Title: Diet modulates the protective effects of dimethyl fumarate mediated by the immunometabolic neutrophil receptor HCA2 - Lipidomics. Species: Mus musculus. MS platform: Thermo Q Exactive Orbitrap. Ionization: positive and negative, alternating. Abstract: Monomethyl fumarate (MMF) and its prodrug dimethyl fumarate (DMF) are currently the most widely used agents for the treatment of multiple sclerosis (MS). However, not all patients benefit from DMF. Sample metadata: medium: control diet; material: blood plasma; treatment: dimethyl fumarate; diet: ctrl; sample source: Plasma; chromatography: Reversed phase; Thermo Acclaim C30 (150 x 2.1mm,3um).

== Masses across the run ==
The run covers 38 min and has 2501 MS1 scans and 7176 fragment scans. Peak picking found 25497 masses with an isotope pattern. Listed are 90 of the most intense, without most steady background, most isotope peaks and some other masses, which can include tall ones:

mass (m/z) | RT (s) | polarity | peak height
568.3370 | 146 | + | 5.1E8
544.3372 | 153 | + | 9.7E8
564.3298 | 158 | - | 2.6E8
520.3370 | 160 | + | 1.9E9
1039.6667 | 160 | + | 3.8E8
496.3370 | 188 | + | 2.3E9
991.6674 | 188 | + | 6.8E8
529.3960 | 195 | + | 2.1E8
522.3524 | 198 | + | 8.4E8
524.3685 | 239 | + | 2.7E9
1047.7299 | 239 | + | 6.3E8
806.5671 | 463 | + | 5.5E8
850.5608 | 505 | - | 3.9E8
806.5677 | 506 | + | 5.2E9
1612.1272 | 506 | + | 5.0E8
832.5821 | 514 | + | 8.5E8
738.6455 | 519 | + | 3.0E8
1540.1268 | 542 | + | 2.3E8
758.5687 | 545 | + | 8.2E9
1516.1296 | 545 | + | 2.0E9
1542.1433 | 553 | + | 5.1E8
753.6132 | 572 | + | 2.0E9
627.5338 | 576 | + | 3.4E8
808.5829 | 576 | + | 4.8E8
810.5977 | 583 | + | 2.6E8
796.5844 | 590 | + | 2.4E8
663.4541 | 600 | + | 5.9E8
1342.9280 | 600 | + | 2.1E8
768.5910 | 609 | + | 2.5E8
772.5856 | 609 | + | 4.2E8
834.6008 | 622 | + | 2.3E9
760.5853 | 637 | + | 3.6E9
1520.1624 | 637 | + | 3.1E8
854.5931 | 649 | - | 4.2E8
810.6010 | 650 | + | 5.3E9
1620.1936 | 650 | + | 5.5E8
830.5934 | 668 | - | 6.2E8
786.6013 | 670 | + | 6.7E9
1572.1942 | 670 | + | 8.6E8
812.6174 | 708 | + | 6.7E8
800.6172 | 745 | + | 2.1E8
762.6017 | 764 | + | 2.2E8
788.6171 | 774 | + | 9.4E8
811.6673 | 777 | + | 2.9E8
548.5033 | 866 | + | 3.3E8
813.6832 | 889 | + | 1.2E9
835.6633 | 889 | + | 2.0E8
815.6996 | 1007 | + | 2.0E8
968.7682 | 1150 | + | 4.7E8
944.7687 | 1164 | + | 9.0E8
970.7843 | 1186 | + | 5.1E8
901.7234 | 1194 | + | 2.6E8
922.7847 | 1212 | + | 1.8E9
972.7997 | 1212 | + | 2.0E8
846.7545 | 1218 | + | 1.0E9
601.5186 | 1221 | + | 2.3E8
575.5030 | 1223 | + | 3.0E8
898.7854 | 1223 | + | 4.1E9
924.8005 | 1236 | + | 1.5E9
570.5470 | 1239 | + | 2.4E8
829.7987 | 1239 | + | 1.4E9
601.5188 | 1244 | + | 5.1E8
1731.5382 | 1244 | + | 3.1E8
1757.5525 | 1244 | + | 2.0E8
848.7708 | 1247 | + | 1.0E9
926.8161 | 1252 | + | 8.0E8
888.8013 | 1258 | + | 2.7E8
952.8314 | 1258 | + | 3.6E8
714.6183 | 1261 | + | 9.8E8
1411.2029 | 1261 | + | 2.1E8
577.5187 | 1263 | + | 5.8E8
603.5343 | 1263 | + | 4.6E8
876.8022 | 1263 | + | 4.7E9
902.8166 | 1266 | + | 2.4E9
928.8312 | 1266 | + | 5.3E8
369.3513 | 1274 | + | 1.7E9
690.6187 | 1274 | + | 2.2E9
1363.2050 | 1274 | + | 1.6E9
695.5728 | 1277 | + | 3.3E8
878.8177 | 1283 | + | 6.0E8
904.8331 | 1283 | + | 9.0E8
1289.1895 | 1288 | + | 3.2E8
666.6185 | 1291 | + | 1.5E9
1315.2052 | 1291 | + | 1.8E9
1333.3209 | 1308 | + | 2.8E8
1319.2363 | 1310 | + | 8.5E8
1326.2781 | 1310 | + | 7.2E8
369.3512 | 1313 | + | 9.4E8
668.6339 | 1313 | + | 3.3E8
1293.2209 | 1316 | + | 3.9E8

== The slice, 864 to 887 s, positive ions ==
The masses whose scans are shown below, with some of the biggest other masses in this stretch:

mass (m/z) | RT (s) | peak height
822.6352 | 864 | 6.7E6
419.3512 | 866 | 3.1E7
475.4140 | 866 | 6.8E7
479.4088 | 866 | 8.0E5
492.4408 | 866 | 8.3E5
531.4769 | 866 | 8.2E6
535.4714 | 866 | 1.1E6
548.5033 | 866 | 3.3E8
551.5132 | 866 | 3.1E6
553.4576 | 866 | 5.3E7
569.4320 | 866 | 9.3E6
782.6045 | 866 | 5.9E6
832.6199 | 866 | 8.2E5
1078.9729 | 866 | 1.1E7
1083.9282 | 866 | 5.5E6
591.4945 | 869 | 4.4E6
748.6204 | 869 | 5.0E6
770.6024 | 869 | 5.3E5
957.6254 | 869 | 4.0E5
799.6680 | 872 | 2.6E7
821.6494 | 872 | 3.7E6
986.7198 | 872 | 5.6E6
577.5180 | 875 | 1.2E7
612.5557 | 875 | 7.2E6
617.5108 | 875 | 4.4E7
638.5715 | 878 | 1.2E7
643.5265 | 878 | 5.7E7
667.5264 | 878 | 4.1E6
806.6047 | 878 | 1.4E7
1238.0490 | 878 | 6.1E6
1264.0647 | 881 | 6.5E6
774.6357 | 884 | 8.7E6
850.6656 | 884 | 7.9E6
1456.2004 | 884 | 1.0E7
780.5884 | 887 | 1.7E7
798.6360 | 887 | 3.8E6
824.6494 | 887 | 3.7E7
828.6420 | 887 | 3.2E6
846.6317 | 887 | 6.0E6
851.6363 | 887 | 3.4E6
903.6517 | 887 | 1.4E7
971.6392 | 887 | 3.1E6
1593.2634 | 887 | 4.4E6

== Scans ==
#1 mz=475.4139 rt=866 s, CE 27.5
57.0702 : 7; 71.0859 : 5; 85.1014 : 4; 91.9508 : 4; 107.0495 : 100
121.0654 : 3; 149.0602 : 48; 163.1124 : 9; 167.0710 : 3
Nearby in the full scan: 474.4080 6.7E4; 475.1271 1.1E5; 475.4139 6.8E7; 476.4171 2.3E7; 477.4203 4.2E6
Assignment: Likely octadecyl 3-(3-tert-butyl-4-hydroxyphenyl)propanoate, CCCCCCCCCCCCCCCCCCOC(=O)CCc1ccc(O)c(C(C)(C)C)c1 or a close isomer (C31H54O3, [M+H]+). Confidence 0.71. Class: Fatty Acyls.
Assigned peaks: m/z 163.1124 C11H15O+ | m/z 149.0602 C9H9O2+ | m/z 107.0495 C7H7O+ | m/z 71.0859 C5H11+ | m/z 57.0702 C4H9+

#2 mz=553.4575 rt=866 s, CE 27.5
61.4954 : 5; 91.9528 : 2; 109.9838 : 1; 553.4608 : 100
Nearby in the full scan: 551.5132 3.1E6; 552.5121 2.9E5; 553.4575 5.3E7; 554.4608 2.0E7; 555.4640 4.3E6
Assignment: Composition C35H62NaO3+; not identified further. Another ion of the same compound would help confirm this.

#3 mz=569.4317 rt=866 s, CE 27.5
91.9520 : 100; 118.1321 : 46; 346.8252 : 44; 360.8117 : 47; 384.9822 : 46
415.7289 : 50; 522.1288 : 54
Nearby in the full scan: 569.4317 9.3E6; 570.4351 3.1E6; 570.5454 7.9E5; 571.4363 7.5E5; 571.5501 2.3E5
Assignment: Appears at about the same time as scan 2, and together they fit one molecule, C35H62O3, as [M+Na]+ there and [M+K]+ here. So this ion is probably C35H62KO3+.

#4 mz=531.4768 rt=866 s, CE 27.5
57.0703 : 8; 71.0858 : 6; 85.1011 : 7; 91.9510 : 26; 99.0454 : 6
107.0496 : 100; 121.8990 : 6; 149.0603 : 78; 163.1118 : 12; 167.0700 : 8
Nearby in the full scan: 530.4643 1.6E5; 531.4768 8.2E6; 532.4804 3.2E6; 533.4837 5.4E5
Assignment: Elutes with scan 2, and together they fit one molecule, C35H62O3, as [M+Na]+ there and [M+H]+ here. Likely Irganox 1076, CCCCCCCCCCCCCCCCCCOC(=O)CCc1cc(C(C)(C)C)c(O)c(C(C)(C)C)c1 or a close isomer (C35H62O3, [M+H]+). Confidence 0.76. Class: Fatty Acyls.
Assigned peaks: m/z 167.0700 C9H11O3+ | m/z 163.1118 C11H15O+ | m/z 149.0603 C9H9O2+ | m/z 107.0496 C7H7O+ | m/z 99.0454 C5H7O2+ | m/z 85.1011 C6H13+ | m/z 71.0858 C5H11+ | m/z 57.0703 C4H9+

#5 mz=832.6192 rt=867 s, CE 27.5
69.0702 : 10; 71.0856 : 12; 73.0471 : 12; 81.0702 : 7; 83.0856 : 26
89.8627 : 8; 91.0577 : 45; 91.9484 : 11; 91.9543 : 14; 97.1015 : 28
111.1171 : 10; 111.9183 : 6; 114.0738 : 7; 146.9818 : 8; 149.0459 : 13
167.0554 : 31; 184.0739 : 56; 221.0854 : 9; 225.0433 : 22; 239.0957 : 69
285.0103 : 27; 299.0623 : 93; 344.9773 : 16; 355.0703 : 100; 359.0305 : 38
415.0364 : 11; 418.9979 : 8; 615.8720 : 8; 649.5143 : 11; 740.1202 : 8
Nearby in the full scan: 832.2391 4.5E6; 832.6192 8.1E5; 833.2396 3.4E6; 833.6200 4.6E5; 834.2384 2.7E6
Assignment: Reads as siloxane background ion. Confidence 0.95. The spectrum may be mixed.

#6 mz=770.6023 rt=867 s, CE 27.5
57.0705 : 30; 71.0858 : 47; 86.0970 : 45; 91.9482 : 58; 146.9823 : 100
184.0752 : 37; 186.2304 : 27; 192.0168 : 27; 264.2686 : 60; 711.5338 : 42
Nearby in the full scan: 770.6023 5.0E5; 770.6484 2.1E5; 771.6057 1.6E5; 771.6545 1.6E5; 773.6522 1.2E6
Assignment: A weak lead: PC O-34:0, C42H86NO7P, [M+Na]+. Confidence 0.57.
Assigned peaks: m/z 711.5338 C39H77NaO7P+ loss of C3H9N | m/z 146.9823 C2H5NaO4P+ | m/z 86.0970 C5H12N+ | m/z 71.0858 C5H11+ | m/z 57.0705 C4H9+

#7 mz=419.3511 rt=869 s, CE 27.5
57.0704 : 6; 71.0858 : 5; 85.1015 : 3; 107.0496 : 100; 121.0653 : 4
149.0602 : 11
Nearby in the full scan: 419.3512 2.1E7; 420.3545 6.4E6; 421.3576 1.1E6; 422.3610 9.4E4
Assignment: Likely formula C27H46O3 ([M+H]+, ion C27H47O3+). Confidence 0.97. Class: Fatty Acyls.
Assigned peaks: m/z 149.0602 C9H9O2+ | m/z 107.0496 C7H7O+ | m/z 71.0858 C5H11+ | m/z 57.0704 C4H9+
Chance of each structure for C27H46O3 [M+H]+: octadecyl 3-(4-hydroxyphenyl)propanoate, CCCCCCCCCCCCCCCCCCOC(=O)CCc1ccc(O)cc1 0.29 | other 0.71

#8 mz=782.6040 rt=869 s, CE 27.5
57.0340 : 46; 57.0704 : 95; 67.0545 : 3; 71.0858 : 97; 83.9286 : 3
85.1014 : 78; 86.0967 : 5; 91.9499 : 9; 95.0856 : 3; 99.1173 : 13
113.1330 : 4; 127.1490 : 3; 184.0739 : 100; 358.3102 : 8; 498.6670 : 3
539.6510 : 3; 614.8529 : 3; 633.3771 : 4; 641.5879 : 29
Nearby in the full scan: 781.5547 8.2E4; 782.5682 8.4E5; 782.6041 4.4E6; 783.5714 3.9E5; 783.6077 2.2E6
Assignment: Losses from the precursor: C2H8NO4P to 641.5879. Small ions: 99.1173 C7H15+, 86.0967 C5H12N+, 85.1014 C6H13+, 71.0858 C5H11+, 57.0704 C4H9+, 57.0340 C3H5O+. Formula: undetermined. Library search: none.

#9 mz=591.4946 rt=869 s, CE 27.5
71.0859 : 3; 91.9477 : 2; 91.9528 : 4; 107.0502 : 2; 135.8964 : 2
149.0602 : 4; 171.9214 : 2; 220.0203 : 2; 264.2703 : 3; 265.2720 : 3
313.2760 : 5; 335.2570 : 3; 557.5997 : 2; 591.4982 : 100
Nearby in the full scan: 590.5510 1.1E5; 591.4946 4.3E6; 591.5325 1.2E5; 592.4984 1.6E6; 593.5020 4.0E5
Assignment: Likely formula C35H68O5 ([M+Na]+, ion C35H68NaO5+).

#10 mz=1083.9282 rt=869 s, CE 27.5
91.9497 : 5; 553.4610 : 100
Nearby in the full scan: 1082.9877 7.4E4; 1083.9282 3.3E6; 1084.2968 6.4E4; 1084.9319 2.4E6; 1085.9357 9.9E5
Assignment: Elutes with scan 4, and the two masses fit one molecule, C35H62O3, as [M+H]+ there and [2M+Na]+ here. So this ion is probably C70H124NaO6+.

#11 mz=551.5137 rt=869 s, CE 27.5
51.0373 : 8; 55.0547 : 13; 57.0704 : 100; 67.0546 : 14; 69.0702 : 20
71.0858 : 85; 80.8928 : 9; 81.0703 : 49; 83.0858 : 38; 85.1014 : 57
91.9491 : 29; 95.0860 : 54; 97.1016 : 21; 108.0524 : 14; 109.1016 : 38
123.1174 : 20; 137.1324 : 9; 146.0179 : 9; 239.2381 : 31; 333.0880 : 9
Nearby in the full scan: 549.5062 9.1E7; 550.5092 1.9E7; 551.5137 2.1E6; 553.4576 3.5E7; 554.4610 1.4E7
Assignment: Tentative formulas, best first: C34H67N2O3+ 0.62. Top candidate: [M+H]+ of C34H66N2O3. Assuming C34H67N2O3+: assigned product ions: 239.2381 C16H31O+, 137.1324 C10H17+, 123.1174 C9H15+, 109.1016 C8H13+, 97.1016 C7H13+, 95.0860 C7H11+, 85.1014 C6H13+, 83.0858 C6H11+, 81.0703 C6H9+, 71.0858 C5H11+, 69.0702 C5H9+, 67.0546 C5H7+, 57.0704 C4H9+, 55.0547 C4H7+. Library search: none.

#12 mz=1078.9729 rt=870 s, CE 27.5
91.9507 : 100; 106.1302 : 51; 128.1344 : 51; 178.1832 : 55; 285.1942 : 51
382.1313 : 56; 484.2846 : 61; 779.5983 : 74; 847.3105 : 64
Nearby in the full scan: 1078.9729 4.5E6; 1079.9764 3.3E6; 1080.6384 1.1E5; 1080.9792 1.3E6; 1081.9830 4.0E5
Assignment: Composition C70H128NO6+; not identified further. Another ion of the same compound would help confirm this. Some main peaks are unassigned, so the spectrum may be mixed.

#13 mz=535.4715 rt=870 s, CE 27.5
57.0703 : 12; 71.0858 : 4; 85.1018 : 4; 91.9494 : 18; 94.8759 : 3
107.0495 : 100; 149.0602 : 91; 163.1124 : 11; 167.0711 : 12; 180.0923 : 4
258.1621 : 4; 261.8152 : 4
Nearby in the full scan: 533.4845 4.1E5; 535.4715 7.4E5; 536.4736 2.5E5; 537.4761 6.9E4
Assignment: Tentative formulas, best first: C34H63O4+ 0.83. Assuming C34H63O4+: assigned ions: 167.0711 C9H11O3+, 163.1124 C11H15O+, 149.0602 C9H9O2+, 107.0495 C7H7O+, 71.0858 C5H11+, 57.0703 C4H9+. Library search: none.

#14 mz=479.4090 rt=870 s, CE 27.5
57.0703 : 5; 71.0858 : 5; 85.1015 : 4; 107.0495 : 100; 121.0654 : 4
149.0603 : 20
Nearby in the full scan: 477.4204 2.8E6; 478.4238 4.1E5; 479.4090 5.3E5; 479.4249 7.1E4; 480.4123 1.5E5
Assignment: Tentative formulas, best first: C30H55O4+ 0.90. Assuming C30H55O4+: peaks explained: 149.0603 C9H9O2+, 121.0654 C8H9O+, 107.0495 C7H7O+, 85.1015 C6H13+, 71.0858 C5H11+, 57.0703 C4H9+. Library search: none.

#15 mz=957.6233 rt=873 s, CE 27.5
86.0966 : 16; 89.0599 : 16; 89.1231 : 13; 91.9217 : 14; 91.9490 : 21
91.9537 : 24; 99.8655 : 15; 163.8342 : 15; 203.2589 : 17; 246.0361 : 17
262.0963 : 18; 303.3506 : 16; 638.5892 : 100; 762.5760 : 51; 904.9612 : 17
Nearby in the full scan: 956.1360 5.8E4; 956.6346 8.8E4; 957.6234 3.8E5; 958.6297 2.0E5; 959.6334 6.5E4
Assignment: Small ions: 89.0599 C4H9O2+, 86.0966 C5H12N+. Often a marker: 89.0599 (polyethylene glycol unit), 86.0966 (leucine or isoleucine immonium); isomers are possible. Formula: undetermined. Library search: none.

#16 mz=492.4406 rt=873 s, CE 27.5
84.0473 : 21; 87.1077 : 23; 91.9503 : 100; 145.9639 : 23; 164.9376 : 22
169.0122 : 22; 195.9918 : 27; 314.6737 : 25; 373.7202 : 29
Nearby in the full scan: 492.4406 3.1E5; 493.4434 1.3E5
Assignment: Composition C31H58NO3+; not identified further. Another ion of the same compound would help confirm this. Some main peaks are unassigned, so the spectrum may be mixed.

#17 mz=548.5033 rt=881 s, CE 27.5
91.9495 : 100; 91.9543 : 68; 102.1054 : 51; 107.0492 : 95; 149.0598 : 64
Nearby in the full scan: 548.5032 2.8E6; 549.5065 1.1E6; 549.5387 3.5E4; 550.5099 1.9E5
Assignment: This mass peaks at the same time as that of scan 4, and together they fit one molecule, C35H62O3, as [M+H]+ there and [M+NH4]+ here. The ion is then C35H66NO3+.
Assigned peaks: m/z 149.0598 C9H9O2+ | m/z 107.0492 C7H7O+

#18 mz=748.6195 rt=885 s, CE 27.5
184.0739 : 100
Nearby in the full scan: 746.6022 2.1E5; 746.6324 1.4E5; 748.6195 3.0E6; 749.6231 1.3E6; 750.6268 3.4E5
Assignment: This mass peaks at the same time as that of scan 6, and together they fit one molecule, C42H86NO7P, as [M+Na]+ there and [M+H]+ here. Lipid PC O-34:0 (C42H86NO7P, [M+H]+); chains and positions are not fixed. Confidence 1.00.
Assigned peaks: m/z 184.0739 C5H15NO4P+

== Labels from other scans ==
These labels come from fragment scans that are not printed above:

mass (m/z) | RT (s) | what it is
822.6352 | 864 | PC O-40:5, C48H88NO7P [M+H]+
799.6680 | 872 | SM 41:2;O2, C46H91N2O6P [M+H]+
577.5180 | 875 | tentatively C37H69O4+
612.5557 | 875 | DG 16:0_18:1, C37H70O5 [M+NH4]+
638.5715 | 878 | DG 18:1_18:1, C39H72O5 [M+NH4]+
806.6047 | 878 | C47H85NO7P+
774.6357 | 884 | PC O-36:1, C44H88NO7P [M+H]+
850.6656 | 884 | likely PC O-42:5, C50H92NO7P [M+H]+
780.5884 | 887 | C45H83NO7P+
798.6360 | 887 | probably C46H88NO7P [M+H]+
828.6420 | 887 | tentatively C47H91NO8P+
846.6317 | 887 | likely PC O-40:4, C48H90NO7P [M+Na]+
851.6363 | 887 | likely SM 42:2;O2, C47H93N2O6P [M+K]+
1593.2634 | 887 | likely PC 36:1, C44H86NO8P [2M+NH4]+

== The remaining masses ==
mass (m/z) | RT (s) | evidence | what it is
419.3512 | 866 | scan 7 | probably C27H46O3 [M+H]+
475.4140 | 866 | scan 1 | likely octadecyl 3-(3-tert-butyl-4-hydroxyphenyl)propanoate or an isomer, C31H54O3 [M+H]+, usually a lab contaminant
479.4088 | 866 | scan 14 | unlabelled
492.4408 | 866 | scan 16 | probably C31H58NO3+ (the spectrum may be mixed)
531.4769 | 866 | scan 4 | likely Irganox 1076 or an isomer, C35H62O3 [M+H]+, usually a lab contaminant
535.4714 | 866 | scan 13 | unlabelled
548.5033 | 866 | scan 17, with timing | probably [M+NH4]+ of the molecule that gives 531.4769 (likely Irganox 1076 or an isomer), usually a lab contaminant
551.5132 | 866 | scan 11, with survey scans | probably an isotope peak of 548.5033
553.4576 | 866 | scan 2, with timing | probably [M+Na]+ of the molecule that gives 531.4769 (likely Irganox 1076 or an isomer), usually a lab contaminant
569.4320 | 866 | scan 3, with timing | probably [M+K]+ of the molecule that gives 531.4769 (likely Irganox 1076 or an isomer), usually a lab contaminant
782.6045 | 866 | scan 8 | unlabelled
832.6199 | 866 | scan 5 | probably a siloxane background ion
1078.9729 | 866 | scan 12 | probably C70H128NO6+ (the spectrum may be mixed)
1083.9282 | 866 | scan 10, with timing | probably [2M+Na]+ of the molecule that gives 531.4769 (likely Irganox 1076 or an isomer), usually a lab contaminant
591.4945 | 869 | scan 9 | probably C35H68O5 [M+Na]+
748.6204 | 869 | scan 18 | PC O-34:0, C42H86NO7P [M+H]+
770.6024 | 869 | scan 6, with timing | probably [M+Na]+ of the molecule that gives 748.6204 (PC O-34:0)
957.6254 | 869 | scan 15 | unlabelled
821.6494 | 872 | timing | probably [M+Na]+ of the molecule that gives 799.6680 (SM 41:2;O2)
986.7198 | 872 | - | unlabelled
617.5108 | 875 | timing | probably [M+Na]+ of the molecule that gives 612.5557 (DG 16:0_18:1)
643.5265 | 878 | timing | probably [M+Na]+ of the molecule that gives 638.5715 (DG 18:1_18:1)
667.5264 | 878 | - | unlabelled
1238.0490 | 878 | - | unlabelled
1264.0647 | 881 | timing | probably [2M+Na]+ of the molecule that gives 638.5715 (DG 18:1_18:1)
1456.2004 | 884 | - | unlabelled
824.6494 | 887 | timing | probably [M+H]+ of the molecule that gives 846.6317 (likely PC O-40:4)
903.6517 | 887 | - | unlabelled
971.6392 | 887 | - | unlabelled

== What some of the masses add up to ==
- At 866 s, 5 masses probably come from one molecule, likely Irganox 1076 or an isomer (C35H62O3), usually a lab contaminant: 531.4769 [M+H]+, 553.4576 [M+Na]+, 548.5033 [M+NH4]+, 569.4320 [M+K]+ and 1083.9282 [2M+Na]+.
- At 869 s, 2 masses probably come from one molecule, PC O-34:0 (C42H86NO7P): 748.6204 [M+H]+ and 770.6024 [M+Na]+.
- At 872 s, 2 masses probably come from one molecule, SM 41:2;O2 (C46H91N2O6P): 799.6680 [M+H]+ and 821.6494 [M+Na]+.
- At 875 s, 2 masses probably come from one molecule, DG 16:0_18:1 (C37H70O5): 612.5557 [M+NH4]+ and 617.5108 [M+Na]+.
- At 878 s, 3 masses probably come from one molecule, DG 18:1_18:1 (C39H72O5): 638.5715 [M+NH4]+, 643.5265 [M+Na]+ and 1264.0647 [2M+Na]+.
- At 887 s, 2 masses probably come from one molecule, likely PC O-40:4 (C48H90NO7P): 846.6317 [M+Na]+ and 824.6494 [M+H]+.